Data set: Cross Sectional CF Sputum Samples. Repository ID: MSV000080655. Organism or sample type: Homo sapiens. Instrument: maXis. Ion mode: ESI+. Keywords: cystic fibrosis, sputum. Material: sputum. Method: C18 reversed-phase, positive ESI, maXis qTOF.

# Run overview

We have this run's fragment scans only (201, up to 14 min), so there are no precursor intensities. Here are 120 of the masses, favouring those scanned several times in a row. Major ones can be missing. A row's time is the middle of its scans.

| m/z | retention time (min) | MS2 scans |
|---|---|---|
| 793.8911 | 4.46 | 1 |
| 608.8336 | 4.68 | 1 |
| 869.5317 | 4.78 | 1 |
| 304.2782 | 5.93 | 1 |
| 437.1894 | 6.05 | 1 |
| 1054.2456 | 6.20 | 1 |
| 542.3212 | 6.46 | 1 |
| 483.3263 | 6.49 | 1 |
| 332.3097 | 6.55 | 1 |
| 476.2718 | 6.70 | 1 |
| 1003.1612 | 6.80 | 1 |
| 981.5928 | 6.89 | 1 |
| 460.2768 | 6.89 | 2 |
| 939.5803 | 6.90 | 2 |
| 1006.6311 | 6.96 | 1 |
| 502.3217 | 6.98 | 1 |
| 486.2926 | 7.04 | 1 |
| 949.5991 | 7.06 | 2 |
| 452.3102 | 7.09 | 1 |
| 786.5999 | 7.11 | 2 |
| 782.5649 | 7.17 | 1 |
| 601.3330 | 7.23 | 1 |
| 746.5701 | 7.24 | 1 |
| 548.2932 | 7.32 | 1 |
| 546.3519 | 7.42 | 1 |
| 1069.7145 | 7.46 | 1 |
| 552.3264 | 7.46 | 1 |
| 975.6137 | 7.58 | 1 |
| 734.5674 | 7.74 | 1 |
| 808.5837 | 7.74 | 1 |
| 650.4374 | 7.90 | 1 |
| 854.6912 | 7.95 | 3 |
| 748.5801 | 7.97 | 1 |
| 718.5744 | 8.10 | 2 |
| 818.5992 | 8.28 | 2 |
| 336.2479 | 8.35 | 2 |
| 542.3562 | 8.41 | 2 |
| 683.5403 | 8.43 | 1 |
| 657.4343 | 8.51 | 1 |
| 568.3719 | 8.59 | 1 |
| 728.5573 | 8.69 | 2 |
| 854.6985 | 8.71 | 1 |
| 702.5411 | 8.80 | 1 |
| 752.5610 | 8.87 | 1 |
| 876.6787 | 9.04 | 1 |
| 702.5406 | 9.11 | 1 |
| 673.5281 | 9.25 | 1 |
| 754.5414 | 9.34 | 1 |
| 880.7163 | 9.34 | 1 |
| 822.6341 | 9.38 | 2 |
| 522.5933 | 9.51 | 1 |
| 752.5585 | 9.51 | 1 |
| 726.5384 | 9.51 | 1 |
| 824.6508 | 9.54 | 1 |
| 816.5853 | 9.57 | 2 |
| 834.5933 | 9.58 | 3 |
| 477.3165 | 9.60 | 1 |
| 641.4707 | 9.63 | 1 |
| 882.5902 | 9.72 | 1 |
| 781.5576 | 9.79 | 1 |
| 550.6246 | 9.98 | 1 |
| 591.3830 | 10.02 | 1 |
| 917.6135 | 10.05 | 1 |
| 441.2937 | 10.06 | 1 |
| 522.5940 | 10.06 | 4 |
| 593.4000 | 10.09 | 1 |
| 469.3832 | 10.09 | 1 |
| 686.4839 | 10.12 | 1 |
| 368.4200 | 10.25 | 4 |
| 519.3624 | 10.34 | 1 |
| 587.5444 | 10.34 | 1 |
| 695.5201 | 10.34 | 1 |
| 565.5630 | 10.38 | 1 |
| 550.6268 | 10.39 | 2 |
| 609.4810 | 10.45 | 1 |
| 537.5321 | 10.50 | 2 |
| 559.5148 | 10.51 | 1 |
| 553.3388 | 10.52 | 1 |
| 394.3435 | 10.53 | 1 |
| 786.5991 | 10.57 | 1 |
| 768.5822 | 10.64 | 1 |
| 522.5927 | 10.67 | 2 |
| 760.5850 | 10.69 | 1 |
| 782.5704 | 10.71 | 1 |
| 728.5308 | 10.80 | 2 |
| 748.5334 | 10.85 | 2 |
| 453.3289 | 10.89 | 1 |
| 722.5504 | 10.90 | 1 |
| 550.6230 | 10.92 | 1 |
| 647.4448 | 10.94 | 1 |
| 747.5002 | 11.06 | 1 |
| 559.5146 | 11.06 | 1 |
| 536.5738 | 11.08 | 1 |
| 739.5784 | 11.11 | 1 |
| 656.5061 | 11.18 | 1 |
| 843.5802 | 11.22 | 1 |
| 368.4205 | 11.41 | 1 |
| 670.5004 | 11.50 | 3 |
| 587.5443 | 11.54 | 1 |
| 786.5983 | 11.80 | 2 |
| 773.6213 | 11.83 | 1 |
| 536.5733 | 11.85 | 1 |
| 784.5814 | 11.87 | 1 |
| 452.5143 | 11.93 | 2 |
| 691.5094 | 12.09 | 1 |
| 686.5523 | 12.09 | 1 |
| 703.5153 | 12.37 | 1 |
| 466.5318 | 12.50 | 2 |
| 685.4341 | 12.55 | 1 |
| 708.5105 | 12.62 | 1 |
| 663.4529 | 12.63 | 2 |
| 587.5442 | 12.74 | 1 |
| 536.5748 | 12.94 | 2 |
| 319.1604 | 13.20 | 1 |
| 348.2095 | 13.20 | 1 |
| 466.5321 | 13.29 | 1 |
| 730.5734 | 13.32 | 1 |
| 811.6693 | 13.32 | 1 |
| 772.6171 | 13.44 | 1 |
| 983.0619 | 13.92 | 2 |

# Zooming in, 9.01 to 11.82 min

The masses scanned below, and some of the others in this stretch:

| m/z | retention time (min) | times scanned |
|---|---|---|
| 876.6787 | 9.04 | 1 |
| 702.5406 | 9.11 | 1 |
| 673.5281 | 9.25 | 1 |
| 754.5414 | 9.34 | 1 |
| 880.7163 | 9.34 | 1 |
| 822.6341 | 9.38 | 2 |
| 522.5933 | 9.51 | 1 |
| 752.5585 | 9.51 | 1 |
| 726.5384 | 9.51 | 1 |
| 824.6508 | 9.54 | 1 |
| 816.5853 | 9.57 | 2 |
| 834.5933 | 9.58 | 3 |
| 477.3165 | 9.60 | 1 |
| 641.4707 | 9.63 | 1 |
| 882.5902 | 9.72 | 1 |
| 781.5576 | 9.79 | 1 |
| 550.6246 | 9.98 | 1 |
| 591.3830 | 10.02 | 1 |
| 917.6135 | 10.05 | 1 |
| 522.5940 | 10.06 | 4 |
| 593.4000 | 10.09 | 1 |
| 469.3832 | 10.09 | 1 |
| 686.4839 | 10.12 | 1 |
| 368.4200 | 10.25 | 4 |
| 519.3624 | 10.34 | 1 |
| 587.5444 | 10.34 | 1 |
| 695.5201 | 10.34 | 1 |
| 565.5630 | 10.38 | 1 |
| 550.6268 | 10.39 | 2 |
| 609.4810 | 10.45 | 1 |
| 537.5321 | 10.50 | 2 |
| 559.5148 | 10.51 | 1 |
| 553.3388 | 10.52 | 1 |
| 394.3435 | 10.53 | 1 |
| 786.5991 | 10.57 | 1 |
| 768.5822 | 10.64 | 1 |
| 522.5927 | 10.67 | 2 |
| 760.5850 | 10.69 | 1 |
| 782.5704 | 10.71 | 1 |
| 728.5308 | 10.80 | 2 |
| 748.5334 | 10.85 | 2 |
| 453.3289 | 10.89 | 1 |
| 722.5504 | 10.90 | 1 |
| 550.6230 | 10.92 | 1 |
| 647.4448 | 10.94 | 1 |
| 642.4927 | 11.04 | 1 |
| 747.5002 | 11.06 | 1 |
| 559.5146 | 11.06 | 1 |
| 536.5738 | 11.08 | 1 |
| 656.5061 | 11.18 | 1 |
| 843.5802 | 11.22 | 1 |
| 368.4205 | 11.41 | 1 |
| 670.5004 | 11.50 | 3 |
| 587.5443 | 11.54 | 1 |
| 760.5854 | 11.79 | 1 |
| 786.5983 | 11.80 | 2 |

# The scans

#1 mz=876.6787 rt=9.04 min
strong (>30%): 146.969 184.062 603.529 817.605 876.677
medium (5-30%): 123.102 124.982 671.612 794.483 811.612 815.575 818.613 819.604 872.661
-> Ion formula probably C52H95NO7P+. This scan alone may not settle the call.

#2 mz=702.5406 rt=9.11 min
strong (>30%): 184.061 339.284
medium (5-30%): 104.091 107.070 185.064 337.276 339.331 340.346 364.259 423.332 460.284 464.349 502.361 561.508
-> Ion formula probably C39H77NO7P+. Likely class: Glycerophospholipids.
Peak formulas, by exact mass: 107.070 C4H11O3+; 364.259 C18H39NO4P+; 460.284 C23H43NO6P+; 464.349 C24H51NO5P+

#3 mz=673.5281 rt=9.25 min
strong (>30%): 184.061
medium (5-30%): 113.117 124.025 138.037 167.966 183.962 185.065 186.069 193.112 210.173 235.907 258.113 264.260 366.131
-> Ion formula probably C37H74N2O6P+. This scan alone may not settle the call.

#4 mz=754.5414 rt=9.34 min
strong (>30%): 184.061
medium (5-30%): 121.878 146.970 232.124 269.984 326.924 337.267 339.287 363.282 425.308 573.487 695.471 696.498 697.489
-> Precursor loses C3H9N to 695.471.

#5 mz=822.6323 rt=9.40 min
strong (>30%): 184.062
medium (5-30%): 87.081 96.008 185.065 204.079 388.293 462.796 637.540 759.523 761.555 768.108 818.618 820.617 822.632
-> The ion is C48H89NO7P+. This scan alone may not settle the call. Much of the strong signal is not assigned to this ion.

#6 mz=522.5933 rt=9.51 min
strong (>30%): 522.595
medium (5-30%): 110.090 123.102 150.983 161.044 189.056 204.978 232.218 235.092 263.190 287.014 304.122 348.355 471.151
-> Ion formula probably C36H76N+. This scan alone may not settle the call. Much of the strong signal is not assigned to this ion.

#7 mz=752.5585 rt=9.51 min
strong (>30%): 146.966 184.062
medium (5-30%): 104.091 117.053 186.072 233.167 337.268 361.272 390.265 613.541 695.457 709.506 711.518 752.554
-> Ion formula probably C43H79NO7P+.

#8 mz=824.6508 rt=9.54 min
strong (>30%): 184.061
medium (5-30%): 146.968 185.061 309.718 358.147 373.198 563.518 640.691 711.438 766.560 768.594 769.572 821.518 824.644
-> Likely the lipid PC O-40:4 (C48H90NO7P, [M+H]+). This scan alone may not settle the call.
Peak formulas, by exact mass: 768.594 C44H83NO7P+ (C4H8 lost); 824.644 C48H91NO7P+ (precursor)

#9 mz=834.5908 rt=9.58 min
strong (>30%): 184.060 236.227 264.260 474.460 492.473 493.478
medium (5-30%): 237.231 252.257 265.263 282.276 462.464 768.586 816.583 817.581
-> The ion is C44H84NO13+.

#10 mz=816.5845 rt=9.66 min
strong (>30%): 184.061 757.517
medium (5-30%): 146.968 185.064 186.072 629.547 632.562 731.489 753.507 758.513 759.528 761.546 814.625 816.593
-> Ion formula probably C44H82NO12+. Another ion of the same compound would help confirm this.
Peak formulas, by exact mass: 629.547 C41H73O4+; 632.562 C40H74NO4+; 731.489 C39H71O12+ (C5H11N lost); 758.513 C41H74O12+•; 759.528 C41H75O12+ (C3H7N lost); 761.546 C41H77O12+ (C3H5N lost)

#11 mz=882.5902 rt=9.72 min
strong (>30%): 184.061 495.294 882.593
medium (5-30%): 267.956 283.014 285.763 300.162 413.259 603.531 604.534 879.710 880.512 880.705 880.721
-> A weak lead: Hex2Cer 34:2;O2, C46H85NO13, [M+Na]+. Another ion of the same compound would help confirm this.
Peak formulas, by exact mass: 604.534 C38H70NO4+; 882.593 C46H85NNaO13+ (precursor)

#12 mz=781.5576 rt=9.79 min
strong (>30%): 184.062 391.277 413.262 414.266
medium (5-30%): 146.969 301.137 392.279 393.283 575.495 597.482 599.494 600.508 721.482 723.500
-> Ion formula probably C44H79NO8P+. What was isolated is the M+1 isotope of that ion.

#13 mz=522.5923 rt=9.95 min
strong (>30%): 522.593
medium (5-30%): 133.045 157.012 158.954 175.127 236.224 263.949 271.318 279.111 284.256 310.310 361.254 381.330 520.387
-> Ion formula probably C36H76N+. This scan alone may not settle the call.

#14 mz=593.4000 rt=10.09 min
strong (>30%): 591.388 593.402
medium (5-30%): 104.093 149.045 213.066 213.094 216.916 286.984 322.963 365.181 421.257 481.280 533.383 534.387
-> Ion formula probably C32H58NaO8+. This scan alone may not settle the call.

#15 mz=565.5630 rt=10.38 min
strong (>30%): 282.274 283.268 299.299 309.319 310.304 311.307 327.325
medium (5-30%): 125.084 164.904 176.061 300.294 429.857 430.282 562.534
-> Ion formula probably C36H73N2O2+. This scan alone may not settle the call. Much of the strong signal is not assigned to this ion.

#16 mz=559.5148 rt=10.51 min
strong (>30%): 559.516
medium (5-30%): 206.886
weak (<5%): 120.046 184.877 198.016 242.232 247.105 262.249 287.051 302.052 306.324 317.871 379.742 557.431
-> Ion formula probably C34H68N2NaO2+. Another ion of the same compound would help confirm this.

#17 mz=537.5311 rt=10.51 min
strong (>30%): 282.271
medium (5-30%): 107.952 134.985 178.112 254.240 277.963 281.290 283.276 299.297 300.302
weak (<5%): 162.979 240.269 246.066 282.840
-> Ion formula probably C34H69N2O2+. This scan alone may not settle the call. Much of the strong signal is not assigned to this ion.

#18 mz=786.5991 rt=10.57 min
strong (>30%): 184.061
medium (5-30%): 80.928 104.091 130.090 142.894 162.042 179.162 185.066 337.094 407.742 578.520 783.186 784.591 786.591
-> Ion formula probably C44H85NO8P+.

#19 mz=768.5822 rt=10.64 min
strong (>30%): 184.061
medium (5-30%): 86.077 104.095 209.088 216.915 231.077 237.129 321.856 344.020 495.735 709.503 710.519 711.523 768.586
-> Ion formula probably C44H81NO7P+. What was isolated is the M+2 isotope of that ion.

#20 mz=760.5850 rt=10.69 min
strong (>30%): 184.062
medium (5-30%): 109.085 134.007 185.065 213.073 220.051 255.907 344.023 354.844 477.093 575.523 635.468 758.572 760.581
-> Ion formula probably C42H83NO8P+.
Peak formulas, by exact mass: 635.468 C34H68O8P+; 760.581 C42H83NO8P+ (precursor)

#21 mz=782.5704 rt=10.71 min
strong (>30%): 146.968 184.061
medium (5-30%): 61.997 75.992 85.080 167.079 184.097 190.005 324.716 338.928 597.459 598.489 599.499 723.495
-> Ion formula probably C44H81NO8P+. This scan alone may not settle the call.

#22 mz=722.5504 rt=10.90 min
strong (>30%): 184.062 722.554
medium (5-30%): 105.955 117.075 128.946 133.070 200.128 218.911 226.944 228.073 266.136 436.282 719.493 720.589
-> Ion formula probably C40H77NNaO8+. Another ion of the same compound would help confirm this.

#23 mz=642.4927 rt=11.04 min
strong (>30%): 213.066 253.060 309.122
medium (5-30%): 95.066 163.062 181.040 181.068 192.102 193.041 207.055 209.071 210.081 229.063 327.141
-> Ion formula probably C36H68NO8+. This scan alone may not settle the call. Much of the strong signal is not assigned to this ion.

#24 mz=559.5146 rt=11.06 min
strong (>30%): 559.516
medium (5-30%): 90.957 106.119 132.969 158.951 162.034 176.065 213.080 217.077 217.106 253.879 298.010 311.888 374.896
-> Ion formula probably C34H68N2NaO2+. Another ion of the same compound would help confirm this.

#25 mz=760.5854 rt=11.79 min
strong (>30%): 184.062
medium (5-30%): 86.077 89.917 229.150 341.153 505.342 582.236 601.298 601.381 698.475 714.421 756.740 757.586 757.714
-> Ion formula probably C42H83NO8P+.

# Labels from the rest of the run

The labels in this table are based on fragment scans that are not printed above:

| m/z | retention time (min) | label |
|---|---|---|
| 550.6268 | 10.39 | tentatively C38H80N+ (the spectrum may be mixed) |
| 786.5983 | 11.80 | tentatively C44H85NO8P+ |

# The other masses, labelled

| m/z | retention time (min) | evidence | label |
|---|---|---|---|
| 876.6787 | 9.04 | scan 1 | tentatively C52H95NO7P+ |
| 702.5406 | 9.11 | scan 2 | tentatively C39H77NO7P+ |
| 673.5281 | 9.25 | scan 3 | tentatively C37H74N2O6P+ |
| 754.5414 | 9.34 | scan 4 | unassigned |
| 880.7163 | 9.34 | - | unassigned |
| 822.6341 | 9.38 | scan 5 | probably C48H89NO7P+ (the spectrum may be mixed) |
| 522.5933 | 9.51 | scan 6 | tentatively C36H76N+ (the spectrum may be mixed) |
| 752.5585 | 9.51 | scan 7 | tentatively C43H79NO7P+ |
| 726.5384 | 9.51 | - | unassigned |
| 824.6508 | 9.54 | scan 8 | likely PC O-40:4, C48H90NO7P [M+H]+ |
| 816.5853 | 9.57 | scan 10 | tentatively C44H82NO12+ |
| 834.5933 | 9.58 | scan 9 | probably C44H84NO13+ |
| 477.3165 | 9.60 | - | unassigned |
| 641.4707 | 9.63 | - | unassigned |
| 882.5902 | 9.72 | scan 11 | tentatively Hex2Cer 34:2;O2, C46H85NO13 [M+Na]+ |
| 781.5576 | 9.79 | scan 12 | perhaps an isotope peak of C44H79NO8P+ |
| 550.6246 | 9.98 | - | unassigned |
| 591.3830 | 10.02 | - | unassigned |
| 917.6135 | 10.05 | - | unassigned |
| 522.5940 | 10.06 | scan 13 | tentatively C36H76N+ |
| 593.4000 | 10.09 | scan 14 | tentatively C32H58NaO8+ |
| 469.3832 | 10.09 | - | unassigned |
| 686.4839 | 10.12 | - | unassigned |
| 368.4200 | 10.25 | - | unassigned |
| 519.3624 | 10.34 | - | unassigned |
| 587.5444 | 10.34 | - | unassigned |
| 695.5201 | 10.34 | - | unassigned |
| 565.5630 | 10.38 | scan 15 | tentatively C36H73N2O2+ (the spectrum may be mixed) |
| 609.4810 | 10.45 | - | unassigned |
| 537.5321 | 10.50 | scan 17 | tentatively C34H69N2O2+ (the spectrum may be mixed) |
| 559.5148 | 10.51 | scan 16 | tentatively C34H68N2NaO2+ |
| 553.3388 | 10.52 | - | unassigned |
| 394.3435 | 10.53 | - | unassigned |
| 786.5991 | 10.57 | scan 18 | tentatively C44H85NO8P+ |
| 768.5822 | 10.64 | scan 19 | perhaps an isotope peak of C44H81NO7P+ |
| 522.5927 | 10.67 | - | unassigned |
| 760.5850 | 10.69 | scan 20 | tentatively C42H83NO8P+ |
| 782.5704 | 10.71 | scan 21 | tentatively C44H81NO8P+ |
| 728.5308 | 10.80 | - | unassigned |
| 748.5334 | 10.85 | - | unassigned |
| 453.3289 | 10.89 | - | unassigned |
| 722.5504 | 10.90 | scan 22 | tentatively C40H77NNaO8+ |
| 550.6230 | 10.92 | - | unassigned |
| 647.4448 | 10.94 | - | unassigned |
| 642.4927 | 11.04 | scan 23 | tentatively C36H68NO8+ (the spectrum may be mixed) |
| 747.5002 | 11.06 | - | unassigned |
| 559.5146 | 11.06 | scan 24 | tentatively C34H68N2NaO2+ |
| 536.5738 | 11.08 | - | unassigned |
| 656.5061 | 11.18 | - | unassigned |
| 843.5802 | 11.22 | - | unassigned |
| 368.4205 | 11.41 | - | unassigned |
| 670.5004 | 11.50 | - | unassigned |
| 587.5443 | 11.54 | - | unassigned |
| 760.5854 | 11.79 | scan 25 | tentatively C42H83NO8P+ |